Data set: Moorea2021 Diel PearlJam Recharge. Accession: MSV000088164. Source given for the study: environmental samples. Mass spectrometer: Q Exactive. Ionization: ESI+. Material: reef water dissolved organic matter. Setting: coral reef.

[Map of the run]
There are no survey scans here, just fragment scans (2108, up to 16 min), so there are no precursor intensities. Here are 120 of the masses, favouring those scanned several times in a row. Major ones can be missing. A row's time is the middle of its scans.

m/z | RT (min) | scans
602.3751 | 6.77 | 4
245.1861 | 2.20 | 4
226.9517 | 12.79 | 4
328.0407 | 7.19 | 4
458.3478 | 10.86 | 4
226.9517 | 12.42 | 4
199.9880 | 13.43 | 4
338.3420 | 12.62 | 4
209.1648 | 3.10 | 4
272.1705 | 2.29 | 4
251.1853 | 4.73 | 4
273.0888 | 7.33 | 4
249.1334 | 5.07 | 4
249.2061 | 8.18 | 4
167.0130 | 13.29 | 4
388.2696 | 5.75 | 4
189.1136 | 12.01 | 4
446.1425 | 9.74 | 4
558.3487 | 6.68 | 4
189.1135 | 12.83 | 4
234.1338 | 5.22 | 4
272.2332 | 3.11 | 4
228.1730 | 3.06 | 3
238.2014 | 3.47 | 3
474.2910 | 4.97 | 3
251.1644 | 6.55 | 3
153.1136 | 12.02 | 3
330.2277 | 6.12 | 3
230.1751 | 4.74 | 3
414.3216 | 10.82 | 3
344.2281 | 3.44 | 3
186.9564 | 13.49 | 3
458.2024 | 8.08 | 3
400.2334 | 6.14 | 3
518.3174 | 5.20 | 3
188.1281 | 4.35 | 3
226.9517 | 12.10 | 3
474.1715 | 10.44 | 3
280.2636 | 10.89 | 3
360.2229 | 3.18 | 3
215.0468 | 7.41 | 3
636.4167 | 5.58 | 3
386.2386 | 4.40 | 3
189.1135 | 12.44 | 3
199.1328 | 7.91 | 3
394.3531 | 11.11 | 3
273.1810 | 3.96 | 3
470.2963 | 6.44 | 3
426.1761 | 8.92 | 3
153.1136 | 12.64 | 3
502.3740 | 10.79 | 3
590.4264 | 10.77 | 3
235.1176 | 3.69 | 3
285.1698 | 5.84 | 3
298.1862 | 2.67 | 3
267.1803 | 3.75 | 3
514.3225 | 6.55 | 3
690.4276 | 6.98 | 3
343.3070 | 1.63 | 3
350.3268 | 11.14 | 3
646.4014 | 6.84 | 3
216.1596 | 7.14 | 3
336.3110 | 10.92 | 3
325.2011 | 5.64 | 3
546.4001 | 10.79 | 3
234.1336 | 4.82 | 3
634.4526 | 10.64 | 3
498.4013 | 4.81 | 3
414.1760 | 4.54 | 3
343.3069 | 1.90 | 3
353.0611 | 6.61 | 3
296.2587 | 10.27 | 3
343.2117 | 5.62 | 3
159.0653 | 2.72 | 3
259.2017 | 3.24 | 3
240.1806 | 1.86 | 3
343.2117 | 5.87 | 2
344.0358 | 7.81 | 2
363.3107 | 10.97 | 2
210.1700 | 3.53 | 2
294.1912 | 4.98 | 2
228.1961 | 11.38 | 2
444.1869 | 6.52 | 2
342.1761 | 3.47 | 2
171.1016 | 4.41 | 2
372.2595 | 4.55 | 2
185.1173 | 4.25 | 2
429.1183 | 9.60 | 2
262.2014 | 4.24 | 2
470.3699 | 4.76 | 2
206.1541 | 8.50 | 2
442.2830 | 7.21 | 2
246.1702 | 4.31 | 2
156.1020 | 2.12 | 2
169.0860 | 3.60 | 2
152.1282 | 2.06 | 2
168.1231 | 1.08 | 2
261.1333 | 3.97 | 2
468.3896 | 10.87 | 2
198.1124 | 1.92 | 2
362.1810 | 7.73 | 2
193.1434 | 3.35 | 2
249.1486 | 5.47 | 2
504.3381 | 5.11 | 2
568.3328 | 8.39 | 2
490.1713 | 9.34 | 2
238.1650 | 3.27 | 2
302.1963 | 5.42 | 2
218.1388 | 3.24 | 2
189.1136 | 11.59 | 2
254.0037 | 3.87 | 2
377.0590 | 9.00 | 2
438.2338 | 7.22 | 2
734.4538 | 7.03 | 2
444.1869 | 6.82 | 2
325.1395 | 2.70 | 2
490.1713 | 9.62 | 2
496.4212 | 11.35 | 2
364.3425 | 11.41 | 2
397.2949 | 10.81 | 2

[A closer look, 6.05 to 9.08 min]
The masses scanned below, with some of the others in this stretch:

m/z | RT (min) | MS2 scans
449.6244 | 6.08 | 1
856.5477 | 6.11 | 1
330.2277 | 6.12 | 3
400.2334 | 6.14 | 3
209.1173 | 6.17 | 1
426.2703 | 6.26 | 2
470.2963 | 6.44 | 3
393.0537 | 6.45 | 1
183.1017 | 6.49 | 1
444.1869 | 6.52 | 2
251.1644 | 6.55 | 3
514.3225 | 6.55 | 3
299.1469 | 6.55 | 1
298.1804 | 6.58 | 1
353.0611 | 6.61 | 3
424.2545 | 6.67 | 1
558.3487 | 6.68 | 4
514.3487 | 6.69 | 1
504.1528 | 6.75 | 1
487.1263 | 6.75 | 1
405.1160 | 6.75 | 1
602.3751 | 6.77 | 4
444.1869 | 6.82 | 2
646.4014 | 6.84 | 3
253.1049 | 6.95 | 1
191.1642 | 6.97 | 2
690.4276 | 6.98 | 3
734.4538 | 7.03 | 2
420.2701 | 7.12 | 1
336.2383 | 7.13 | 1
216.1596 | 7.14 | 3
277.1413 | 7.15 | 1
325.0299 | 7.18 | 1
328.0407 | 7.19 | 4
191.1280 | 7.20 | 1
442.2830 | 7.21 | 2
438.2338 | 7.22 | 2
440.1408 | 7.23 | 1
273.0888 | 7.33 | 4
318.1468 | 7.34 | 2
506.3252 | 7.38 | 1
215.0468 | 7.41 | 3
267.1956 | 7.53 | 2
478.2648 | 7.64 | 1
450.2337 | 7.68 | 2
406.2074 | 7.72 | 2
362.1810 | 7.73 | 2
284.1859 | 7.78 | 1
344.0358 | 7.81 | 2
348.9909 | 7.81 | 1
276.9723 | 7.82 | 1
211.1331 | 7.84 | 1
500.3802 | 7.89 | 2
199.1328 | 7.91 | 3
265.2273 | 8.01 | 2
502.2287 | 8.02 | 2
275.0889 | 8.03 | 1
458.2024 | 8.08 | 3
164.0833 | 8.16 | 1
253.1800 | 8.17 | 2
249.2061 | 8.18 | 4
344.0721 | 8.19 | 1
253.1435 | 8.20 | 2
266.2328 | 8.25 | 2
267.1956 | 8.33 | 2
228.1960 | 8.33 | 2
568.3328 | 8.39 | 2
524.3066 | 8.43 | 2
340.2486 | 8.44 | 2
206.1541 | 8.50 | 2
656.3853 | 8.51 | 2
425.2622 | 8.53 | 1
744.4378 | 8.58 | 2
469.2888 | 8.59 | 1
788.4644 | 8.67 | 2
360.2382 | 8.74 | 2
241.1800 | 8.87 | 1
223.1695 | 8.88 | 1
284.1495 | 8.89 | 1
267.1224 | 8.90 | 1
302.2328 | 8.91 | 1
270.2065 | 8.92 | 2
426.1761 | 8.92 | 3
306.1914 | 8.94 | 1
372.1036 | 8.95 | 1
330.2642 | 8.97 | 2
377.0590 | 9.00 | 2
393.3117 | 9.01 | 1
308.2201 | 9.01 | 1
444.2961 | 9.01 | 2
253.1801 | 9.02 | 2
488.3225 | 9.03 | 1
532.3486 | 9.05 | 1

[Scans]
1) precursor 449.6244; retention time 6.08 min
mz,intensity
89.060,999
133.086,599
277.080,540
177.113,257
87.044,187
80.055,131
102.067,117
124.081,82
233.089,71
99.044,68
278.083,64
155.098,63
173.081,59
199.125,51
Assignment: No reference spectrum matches. No confident formula. Small ions: 133.086 C6H13O3+, 99.044 C5H7O2+, 89.060 C4H9O2+, 87.044 C4H7O2+. Commonly read as 133.086 (polyethylene glycol unit), 89.060 (polyethylene glycol unit), though other structures fit.

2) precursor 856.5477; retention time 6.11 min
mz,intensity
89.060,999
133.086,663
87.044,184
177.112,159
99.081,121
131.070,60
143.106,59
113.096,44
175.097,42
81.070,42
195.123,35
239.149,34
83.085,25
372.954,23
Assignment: Ion formula probably C38H82NO19+. (p = 0.66). Class: Organooxygen compounds.
Peaks:
81.070 = C6H9+
87.044 = C4H7O2+
89.060 = C4H9O2+
99.081 = C6H11O+
113.096 = C7H13O+
131.070 = C6H11O3+
133.086 = C6H13O3+
143.106 = C8H15O2+
175.097 = C8H15O4+
177.112 = C8H17O4+
Chance of each structure for C38H78O19 [M+NH4]+:
CCC(CO)(COCCOCCOCCOCCOCCOCCOCCOCCO)COCCOCCOCCOCCOCCOCCOCCOCCO (in silico) 0.08
OCCOCCOCCOCCOCCOCCOCCOCCOCCCCOCCOCCOCCOCCOCCOCCOCCOCCOCCO 0.04
something else 0.88

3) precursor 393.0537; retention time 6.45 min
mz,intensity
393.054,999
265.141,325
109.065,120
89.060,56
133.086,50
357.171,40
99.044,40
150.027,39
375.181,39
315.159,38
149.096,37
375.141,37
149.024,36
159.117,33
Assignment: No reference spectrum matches. No confident formula. Small ions: 159.117 C12H15+, 149.096 C10H13O+, 133.086 C6H13O3+, 109.065 C7H9O+, 99.044 C5H7O2+, 89.060 C4H9O2+. Commonly read as 133.086 (polyethylene glycol unit), 89.060 (polyethylene glycol unit), though other structures fit.

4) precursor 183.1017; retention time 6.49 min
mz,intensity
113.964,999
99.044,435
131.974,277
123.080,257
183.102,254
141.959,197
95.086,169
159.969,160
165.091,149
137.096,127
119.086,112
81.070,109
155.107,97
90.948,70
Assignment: The ion is C10H15O3+. Possibly formed in the source. Some main peaks are unassigned, so the spectrum may be mixed.

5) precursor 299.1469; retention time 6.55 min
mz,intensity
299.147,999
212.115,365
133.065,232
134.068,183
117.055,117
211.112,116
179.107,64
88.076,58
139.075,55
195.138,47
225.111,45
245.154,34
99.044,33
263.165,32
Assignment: The ion is C13H24NaO6+. This ion alone may not settle the call.

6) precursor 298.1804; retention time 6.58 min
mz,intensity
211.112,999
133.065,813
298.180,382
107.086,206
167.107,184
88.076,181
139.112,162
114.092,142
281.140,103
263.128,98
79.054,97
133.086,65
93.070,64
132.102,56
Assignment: Likely formula C19H23NO2 ([M+H]+, ion C19H24NO2+). (p = 0.83).
Peaks:
79.054 = C6H7+
88.076 = C4H10NO+
93.070 = C7H9+
107.086 = C8H11+
114.092 = C6H12NO+
132.102 = C6H14NO2+
133.065 = C9H9O+
139.112 = C9H15O+
167.107 = C10H15O2+
211.112 = C15H15O+
298.180 = precursor

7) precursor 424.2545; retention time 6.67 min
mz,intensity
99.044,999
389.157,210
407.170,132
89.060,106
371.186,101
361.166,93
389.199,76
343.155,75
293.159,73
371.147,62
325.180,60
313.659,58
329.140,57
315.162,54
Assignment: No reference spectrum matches. Formula candidates: C19H38NO9+ 0.16. Small ions: 99.044 C5H7O2+, 89.060 C4H9O2+.

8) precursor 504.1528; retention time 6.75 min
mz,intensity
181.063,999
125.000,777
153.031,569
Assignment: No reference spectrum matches. Formula candidates: C28H23N3NaO5+ 0.08.

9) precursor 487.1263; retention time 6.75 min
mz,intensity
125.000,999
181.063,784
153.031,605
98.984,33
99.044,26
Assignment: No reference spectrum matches. Formula candidates: C28H20N2NaO5+ 0.10.

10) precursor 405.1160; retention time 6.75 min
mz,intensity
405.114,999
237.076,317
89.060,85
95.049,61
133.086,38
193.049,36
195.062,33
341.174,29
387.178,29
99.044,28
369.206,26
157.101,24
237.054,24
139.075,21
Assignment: Ion formula probably C18H22NaO9+. (p = 0.57).
Peaks:
89.060 = C4H9O2+
95.049 = C6H7O+
99.044 = C5H7O2+
133.086 = C6H13O3+
139.075 = C8H11O2+
157.101 = C12H13+
193.049 = C10H9O4+
195.062 = C8H12NaO4+
237.054 = C15H9O3+
237.076 = C12H13O5+
405.114 = precursor

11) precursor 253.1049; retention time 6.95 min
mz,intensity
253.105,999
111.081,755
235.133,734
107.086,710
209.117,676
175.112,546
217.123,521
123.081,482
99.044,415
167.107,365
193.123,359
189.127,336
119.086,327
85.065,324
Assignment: Ion formula probably C11H18NaO5+. This ion alone may not settle the call. (p = 0.68).
Peaks:
85.065 = C5H9O+
99.044 = C5H7O2+
107.086 = C8H11+
111.081 = C7H11O+
119.086 = C9H11+
123.081 = C8H11O+
167.107 = C10H15O2+
253.105 = precursor

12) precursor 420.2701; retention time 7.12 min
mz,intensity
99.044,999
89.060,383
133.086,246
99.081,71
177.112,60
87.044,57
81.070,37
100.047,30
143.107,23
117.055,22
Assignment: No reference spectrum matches. Formula candidates: C19H38N3O7+ 0.21. Small ions: 133.086 C6H13O3+, 99.081 C6H11O+, 99.044 C5H7O2+, 89.060 C4H9O2+, 87.044 C4H7O2+. Commonly read as 133.086 (polyethylene glycol unit), 89.060 (polyethylene glycol unit), though other structures fit.

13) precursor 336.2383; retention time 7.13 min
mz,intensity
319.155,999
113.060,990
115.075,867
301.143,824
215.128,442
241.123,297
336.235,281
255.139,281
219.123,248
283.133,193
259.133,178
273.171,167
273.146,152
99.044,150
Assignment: Likely formula C16H30O6 ([M+NH4]+, ion C16H34NO6+). Some main peaks are unassigned, so the spectrum may be mixed.

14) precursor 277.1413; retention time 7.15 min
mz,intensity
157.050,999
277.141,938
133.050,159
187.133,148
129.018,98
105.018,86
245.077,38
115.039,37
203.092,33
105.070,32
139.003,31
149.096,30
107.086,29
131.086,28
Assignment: Ion formula probably C14H22NaO4+. This ion alone may not settle the call. (p = 0.76).
Peaks:
105.018 = C3H5O4+
129.018 = C5H5O4+
133.050 = C5H9O4+
157.050 = C7H9O4+
187.133 = C10H19O3+
277.141 = precursor

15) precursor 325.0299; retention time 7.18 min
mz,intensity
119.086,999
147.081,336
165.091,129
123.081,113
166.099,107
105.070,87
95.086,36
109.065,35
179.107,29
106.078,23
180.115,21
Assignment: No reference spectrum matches. Formula candidates: C15H14ClO4S+ 0.13. Small ions: 123.081 C8H11O+, 119.086 C9H11+, 105.070 C8H9+.

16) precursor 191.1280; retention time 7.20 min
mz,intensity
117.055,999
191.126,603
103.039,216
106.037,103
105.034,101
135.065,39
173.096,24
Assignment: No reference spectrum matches. Formula candidates: C9H19O4+ 0.88. The first would be C9H18O4 as [M+H]+. If C9H19O4+: assigned product ions: 117.055 C5H9O3+, 103.039 C4H7O3+.

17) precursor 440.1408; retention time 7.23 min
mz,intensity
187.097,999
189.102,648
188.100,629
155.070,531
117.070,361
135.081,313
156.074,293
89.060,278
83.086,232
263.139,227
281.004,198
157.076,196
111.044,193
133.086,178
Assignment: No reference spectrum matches. No confident formula. Small ions: 157.076 C10H9N2+, 155.070 C8H11O3+, 135.081 C9H11O+, 133.086 C6H13O3+, 117.070 C9H9+, 111.044 C6H7O2+, 89.060 C4H9O2+, 83.086 C6H11+. Commonly read as 133.086 (polyethylene glycol unit), 89.060 (polyethylene glycol unit), though other structures fit.

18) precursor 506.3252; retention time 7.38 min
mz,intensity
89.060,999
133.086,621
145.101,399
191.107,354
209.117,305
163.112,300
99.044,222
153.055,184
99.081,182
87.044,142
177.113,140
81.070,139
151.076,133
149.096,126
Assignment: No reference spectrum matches. Formula candidates: C25H49NO7P+ 0.56. The first would be C25H48NO7P as [M+H]+. If C25H49NO7P+: peaks explained: 209.117 C12H17O3+, 191.107 C12H15O2+, 163.112 C11H15O+, 153.055 C8H9O3+, 151.076 C9H11O2+, 149.096 C10H13O+, 145.101 C11H13+, 99.081 C6H11O+, 99.044 C5H7O2+, 87.044 C4H7O2+, 81.070 C6H9+.

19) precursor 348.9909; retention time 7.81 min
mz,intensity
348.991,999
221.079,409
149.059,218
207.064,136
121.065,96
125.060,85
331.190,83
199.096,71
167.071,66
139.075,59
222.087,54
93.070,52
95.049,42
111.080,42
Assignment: Ion formula probably C9H18Cl3NaO4P+. This spectrum alone may not be enough to confirm it.

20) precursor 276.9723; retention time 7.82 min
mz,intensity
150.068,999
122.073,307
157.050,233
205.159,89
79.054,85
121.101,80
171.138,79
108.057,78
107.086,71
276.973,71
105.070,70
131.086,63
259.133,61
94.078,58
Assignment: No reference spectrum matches. No confident formula.

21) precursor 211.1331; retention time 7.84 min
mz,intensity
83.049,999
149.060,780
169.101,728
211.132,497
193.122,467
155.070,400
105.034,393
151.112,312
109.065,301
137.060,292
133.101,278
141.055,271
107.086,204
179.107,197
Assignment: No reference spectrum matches. No confident formula. Losses from the precursor: H2O to 193.122, CH4O to 179.107, C4H8 to 155.070, C2H4O2 to 151.112. Small ions: 155.070 C8H11O3+, 151.112 C10H15O+, 141.055 C7H9O3+, 137.060 C8H9O2+, 133.101 C10H13+, 109.065 C7H9O+, 107.086 C8H11+, 83.049 C5H7O+.

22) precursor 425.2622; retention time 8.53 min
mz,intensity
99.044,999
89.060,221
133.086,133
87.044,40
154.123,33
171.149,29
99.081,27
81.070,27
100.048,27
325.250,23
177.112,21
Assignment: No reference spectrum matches. Formula candidates: C20H38N2NaO6+ 0.12. Small ions: 133.086 C6H13O3+, 99.044 C5H7O2+, 89.060 C4H9O2+. Commonly read as 89.060 (polyethylene glycol unit), though other structures fit.

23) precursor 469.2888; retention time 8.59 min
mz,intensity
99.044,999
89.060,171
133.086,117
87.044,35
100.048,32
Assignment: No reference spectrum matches. Formula candidates: C22H42N2NaO7+ 0.09. Small ions: 133.086 C6H13O3+, 99.044 C5H7O2+, 89.060 C4H9O2+. Commonly read as 89.060 (polyethylene glycol unit), though other structures fit.

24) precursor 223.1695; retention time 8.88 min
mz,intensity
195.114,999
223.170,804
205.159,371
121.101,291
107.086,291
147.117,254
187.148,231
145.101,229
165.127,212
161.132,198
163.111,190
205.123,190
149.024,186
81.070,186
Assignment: The ion is C14H23O2+. (p = 1.00).
Peaks:
81.070 = C6H9+
107.086 = C8H11+
121.101 = C9H13+
145.101 = C11H13+
147.117 = C11H15+
161.132 = C12H17+
163.111 = C11H15O+
165.127 = C11H17O+
187.148 = C14H19+
205.159 = C14H21O+
223.170 = precursor

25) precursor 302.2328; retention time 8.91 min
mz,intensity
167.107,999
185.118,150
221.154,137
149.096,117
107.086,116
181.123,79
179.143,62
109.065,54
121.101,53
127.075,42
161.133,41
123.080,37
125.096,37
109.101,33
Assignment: Likely formula C16H28O4 ([M+NH4]+, ion C16H32NO4+). Some main peaks are unassigned, so the spectrum may be mixed.

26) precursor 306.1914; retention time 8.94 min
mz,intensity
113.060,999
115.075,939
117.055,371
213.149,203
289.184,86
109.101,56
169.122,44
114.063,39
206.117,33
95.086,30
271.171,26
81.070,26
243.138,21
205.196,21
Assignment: Likely formula C14H24O6 ([M+NH4]+, ion C14H28NO6+). (p = 0.86).
Peaks:
109.101 = C8H13+
113.060 = C6H9O2+
115.075 = C6H11O2+
117.055 = C5H9O3+
169.122 = C10H17O2+
213.149 = C12H21O3+

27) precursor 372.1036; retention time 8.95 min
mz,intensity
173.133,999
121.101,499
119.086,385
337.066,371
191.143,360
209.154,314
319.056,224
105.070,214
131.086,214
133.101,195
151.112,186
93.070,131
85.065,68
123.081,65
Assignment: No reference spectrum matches. No confident formula. Losses from the precursor: H2O + NH3 to 337.066. Small ions: 151.112 C10H15O+, 133.101 C10H13+, 131.086 C10H11+, 123.081 C8H11O+, 121.101 C9H13+, 119.086 C9H11+, 105.070 C8H9+, 93.070 C7H9+, 85.065 C5H9O+.

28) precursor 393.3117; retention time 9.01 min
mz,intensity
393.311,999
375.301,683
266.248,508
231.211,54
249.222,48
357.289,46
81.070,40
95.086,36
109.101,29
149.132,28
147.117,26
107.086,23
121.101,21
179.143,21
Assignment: The ion is C23H41N2O3+. (p = 0.94).
Peaks:
81.070 = C6H9+
95.086 = C7H11+
109.101 = C8H13+
149.132 = C11H17+
231.211 = C17H27+
249.222 = C17H29O+
266.248 = C17H32NO+
357.289 = C23H37N2O+
375.301 = C23H39N2O2+
393.311 = precursor

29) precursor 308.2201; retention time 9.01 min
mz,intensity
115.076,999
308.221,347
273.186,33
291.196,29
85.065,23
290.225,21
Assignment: The ion is C16H31NNaO3+. This ion alone may not settle the call. (p = 0.93).
Peaks:
115.076 = C6H11O2+
308.221 = precursor

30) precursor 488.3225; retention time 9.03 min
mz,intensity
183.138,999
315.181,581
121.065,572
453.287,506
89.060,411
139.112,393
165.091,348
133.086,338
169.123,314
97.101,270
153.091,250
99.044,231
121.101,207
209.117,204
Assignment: Likely formula C25H42O8 ([M+NH4]+, ion C25H46NO8+). (p = 0.97).
Peaks:
89.060 = C4H9O2+
97.101 = C7H13+
99.044 = C5H7O2+
121.065 = C8H9O+
121.101 = C9H13+
133.086 = C6H13O3+
139.112 = C9H15O+
153.091 = C9H13O2+
165.091 = C10H13O2+
169.123 = C10H17O2+
183.138 = C11H19O2+
209.117 = C12H17O3+
315.181 = C16H27O6+
453.287 = C25H41O7+

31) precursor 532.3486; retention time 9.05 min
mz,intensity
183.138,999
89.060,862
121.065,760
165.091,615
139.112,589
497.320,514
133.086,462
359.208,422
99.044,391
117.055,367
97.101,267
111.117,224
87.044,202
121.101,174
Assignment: Likely formula C27H46O9 ([M+NH4]+, ion C27H50NO9+). (p = 0.92).
Peaks:
87.044 = C4H7O2+
89.060 = C4H9O2+
97.101 = C7H13+
99.044 = C5H7O2+
111.117 = C8H15+
117.055 = C5H9O3+
121.065 = C8H9O+
121.101 = C9H13+
133.086 = C6H13O3+
139.112 = C9H15O+
165.091 = C10H13O2+
183.138 = C11H19O2+

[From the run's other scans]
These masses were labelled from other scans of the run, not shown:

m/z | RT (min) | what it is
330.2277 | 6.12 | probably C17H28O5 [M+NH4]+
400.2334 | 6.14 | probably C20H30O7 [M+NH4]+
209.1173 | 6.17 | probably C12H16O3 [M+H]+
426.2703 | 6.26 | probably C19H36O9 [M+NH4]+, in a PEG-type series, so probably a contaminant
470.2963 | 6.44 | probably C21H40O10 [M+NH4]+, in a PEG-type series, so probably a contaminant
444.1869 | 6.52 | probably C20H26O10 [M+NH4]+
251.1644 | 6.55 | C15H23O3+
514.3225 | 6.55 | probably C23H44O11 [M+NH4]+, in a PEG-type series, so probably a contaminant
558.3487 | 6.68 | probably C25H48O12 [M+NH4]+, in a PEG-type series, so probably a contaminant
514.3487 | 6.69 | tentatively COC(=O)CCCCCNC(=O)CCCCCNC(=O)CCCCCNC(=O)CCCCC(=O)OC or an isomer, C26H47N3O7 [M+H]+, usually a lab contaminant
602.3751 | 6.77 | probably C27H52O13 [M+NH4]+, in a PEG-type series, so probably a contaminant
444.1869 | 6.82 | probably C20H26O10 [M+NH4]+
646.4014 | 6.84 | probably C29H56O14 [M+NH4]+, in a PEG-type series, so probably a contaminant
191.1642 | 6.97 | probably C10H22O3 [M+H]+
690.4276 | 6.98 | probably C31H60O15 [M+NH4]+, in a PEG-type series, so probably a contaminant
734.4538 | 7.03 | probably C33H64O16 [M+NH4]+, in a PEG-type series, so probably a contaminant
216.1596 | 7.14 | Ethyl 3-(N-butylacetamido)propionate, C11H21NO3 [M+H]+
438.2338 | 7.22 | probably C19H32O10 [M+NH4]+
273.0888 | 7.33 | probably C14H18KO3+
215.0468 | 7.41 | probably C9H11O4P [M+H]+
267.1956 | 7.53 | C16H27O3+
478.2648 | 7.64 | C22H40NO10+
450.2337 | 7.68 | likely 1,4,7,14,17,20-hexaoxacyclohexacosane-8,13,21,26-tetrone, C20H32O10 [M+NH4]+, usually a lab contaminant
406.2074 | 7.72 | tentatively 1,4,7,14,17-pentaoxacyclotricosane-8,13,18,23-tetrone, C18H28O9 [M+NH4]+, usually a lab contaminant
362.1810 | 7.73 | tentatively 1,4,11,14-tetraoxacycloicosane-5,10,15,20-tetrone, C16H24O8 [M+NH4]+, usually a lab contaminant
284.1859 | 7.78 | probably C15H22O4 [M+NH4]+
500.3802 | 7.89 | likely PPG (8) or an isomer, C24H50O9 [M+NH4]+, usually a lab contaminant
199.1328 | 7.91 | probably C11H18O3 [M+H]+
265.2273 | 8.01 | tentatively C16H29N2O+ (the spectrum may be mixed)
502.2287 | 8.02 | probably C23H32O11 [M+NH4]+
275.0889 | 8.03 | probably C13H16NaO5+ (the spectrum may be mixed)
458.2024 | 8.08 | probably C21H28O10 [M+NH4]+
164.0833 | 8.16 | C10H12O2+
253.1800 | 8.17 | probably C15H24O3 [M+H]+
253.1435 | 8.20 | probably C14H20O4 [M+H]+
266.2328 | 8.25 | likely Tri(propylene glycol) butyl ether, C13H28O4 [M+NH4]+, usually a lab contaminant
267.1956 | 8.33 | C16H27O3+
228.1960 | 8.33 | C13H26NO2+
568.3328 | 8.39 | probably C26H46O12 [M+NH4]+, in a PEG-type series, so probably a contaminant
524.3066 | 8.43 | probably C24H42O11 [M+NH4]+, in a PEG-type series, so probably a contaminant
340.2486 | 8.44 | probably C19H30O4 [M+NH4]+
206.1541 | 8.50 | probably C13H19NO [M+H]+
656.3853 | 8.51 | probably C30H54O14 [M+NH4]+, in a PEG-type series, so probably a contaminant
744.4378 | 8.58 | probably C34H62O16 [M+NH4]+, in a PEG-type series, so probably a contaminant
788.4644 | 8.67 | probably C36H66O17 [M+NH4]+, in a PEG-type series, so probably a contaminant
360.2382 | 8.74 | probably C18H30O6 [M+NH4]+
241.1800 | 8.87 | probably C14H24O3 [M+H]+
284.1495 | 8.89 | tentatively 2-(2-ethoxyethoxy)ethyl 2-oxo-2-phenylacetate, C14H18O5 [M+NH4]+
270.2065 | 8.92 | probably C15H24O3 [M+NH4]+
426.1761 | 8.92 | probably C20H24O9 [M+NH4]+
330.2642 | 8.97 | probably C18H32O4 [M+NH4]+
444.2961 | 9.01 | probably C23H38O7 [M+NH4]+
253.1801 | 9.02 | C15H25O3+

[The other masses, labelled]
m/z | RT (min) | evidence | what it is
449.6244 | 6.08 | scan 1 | no label
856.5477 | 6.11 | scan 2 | tentatively C38H82NO19+, in a PEG-type series, so probably a contaminant
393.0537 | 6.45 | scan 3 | no label
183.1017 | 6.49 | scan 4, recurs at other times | probably C10H15O3+ (the spectrum may be mixed) (perhaps background, or a peak's tail)
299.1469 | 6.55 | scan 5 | probably C13H24NaO6+
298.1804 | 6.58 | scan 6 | probably C19H23NO2 [M+H]+
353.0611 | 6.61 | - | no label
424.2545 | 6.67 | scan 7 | no label
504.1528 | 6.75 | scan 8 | no label
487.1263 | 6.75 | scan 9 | no label
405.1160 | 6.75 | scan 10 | tentatively C18H22NaO9+
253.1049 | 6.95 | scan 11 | tentatively C11H18NaO5+
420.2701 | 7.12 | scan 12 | no label
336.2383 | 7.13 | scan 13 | probably C16H30O6 [M+NH4]+ (the spectrum may be mixed)
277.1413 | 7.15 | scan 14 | tentatively C14H22NaO4+
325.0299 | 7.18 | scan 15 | no label
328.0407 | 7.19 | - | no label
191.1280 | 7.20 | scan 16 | no label
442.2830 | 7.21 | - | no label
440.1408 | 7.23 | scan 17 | no label
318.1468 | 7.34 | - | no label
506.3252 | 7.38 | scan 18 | no label
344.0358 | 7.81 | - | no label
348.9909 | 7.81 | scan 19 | tentatively C9H18Cl3NaO4P+
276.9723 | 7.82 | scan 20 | no label
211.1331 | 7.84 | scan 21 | no label
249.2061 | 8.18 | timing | probably [M+H]+ of the molecule that gives 266.2328 (likely Tri(propylene glycol) butyl ether), usually a lab contaminant
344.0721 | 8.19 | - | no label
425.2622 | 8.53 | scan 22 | no label
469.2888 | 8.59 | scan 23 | no label
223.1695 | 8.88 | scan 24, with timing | probably [M+H-H2O]+ of the molecule that gives 241.1800 (C14H24O3)
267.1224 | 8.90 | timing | probably [M+H]+ of the molecule that gives 284.1495 (C14H18O5)
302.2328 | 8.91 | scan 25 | probably C16H28O4 [M+NH4]+ (the spectrum may be mixed)
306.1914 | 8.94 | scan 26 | probably C14H24O6 [M+NH4]+
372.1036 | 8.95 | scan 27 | no label
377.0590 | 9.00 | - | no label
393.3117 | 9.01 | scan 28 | C23H41N2O3+
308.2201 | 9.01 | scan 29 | probably C16H31NNaO3+
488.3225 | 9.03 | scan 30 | probably C25H42O8 [M+NH4]+
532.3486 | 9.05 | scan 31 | probably C27H46O9 [M+NH4]+

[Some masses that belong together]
- At 8.25 min, 2 masses probably come from one molecule, likely Tri(propylene glycol) butyl ether (C13H28O4), usually a lab contaminant: 266.2328 [M+NH4]+ and 249.2061 [M+H]+.
- At 8.87 min, 2 masses probably come from one molecule, C14H24O3: 241.1800 [M+H]+ and 223.1695 [M+H-H2O]+.
- At 8.89 min, 2 masses probably come from one molecule, tentatively 2-(2-ethoxyethoxy)ethyl 2-oxo-2-phenylacetate (C14H18O5): 284.1495 [M+NH4]+ and 267.1224 [M+H]+.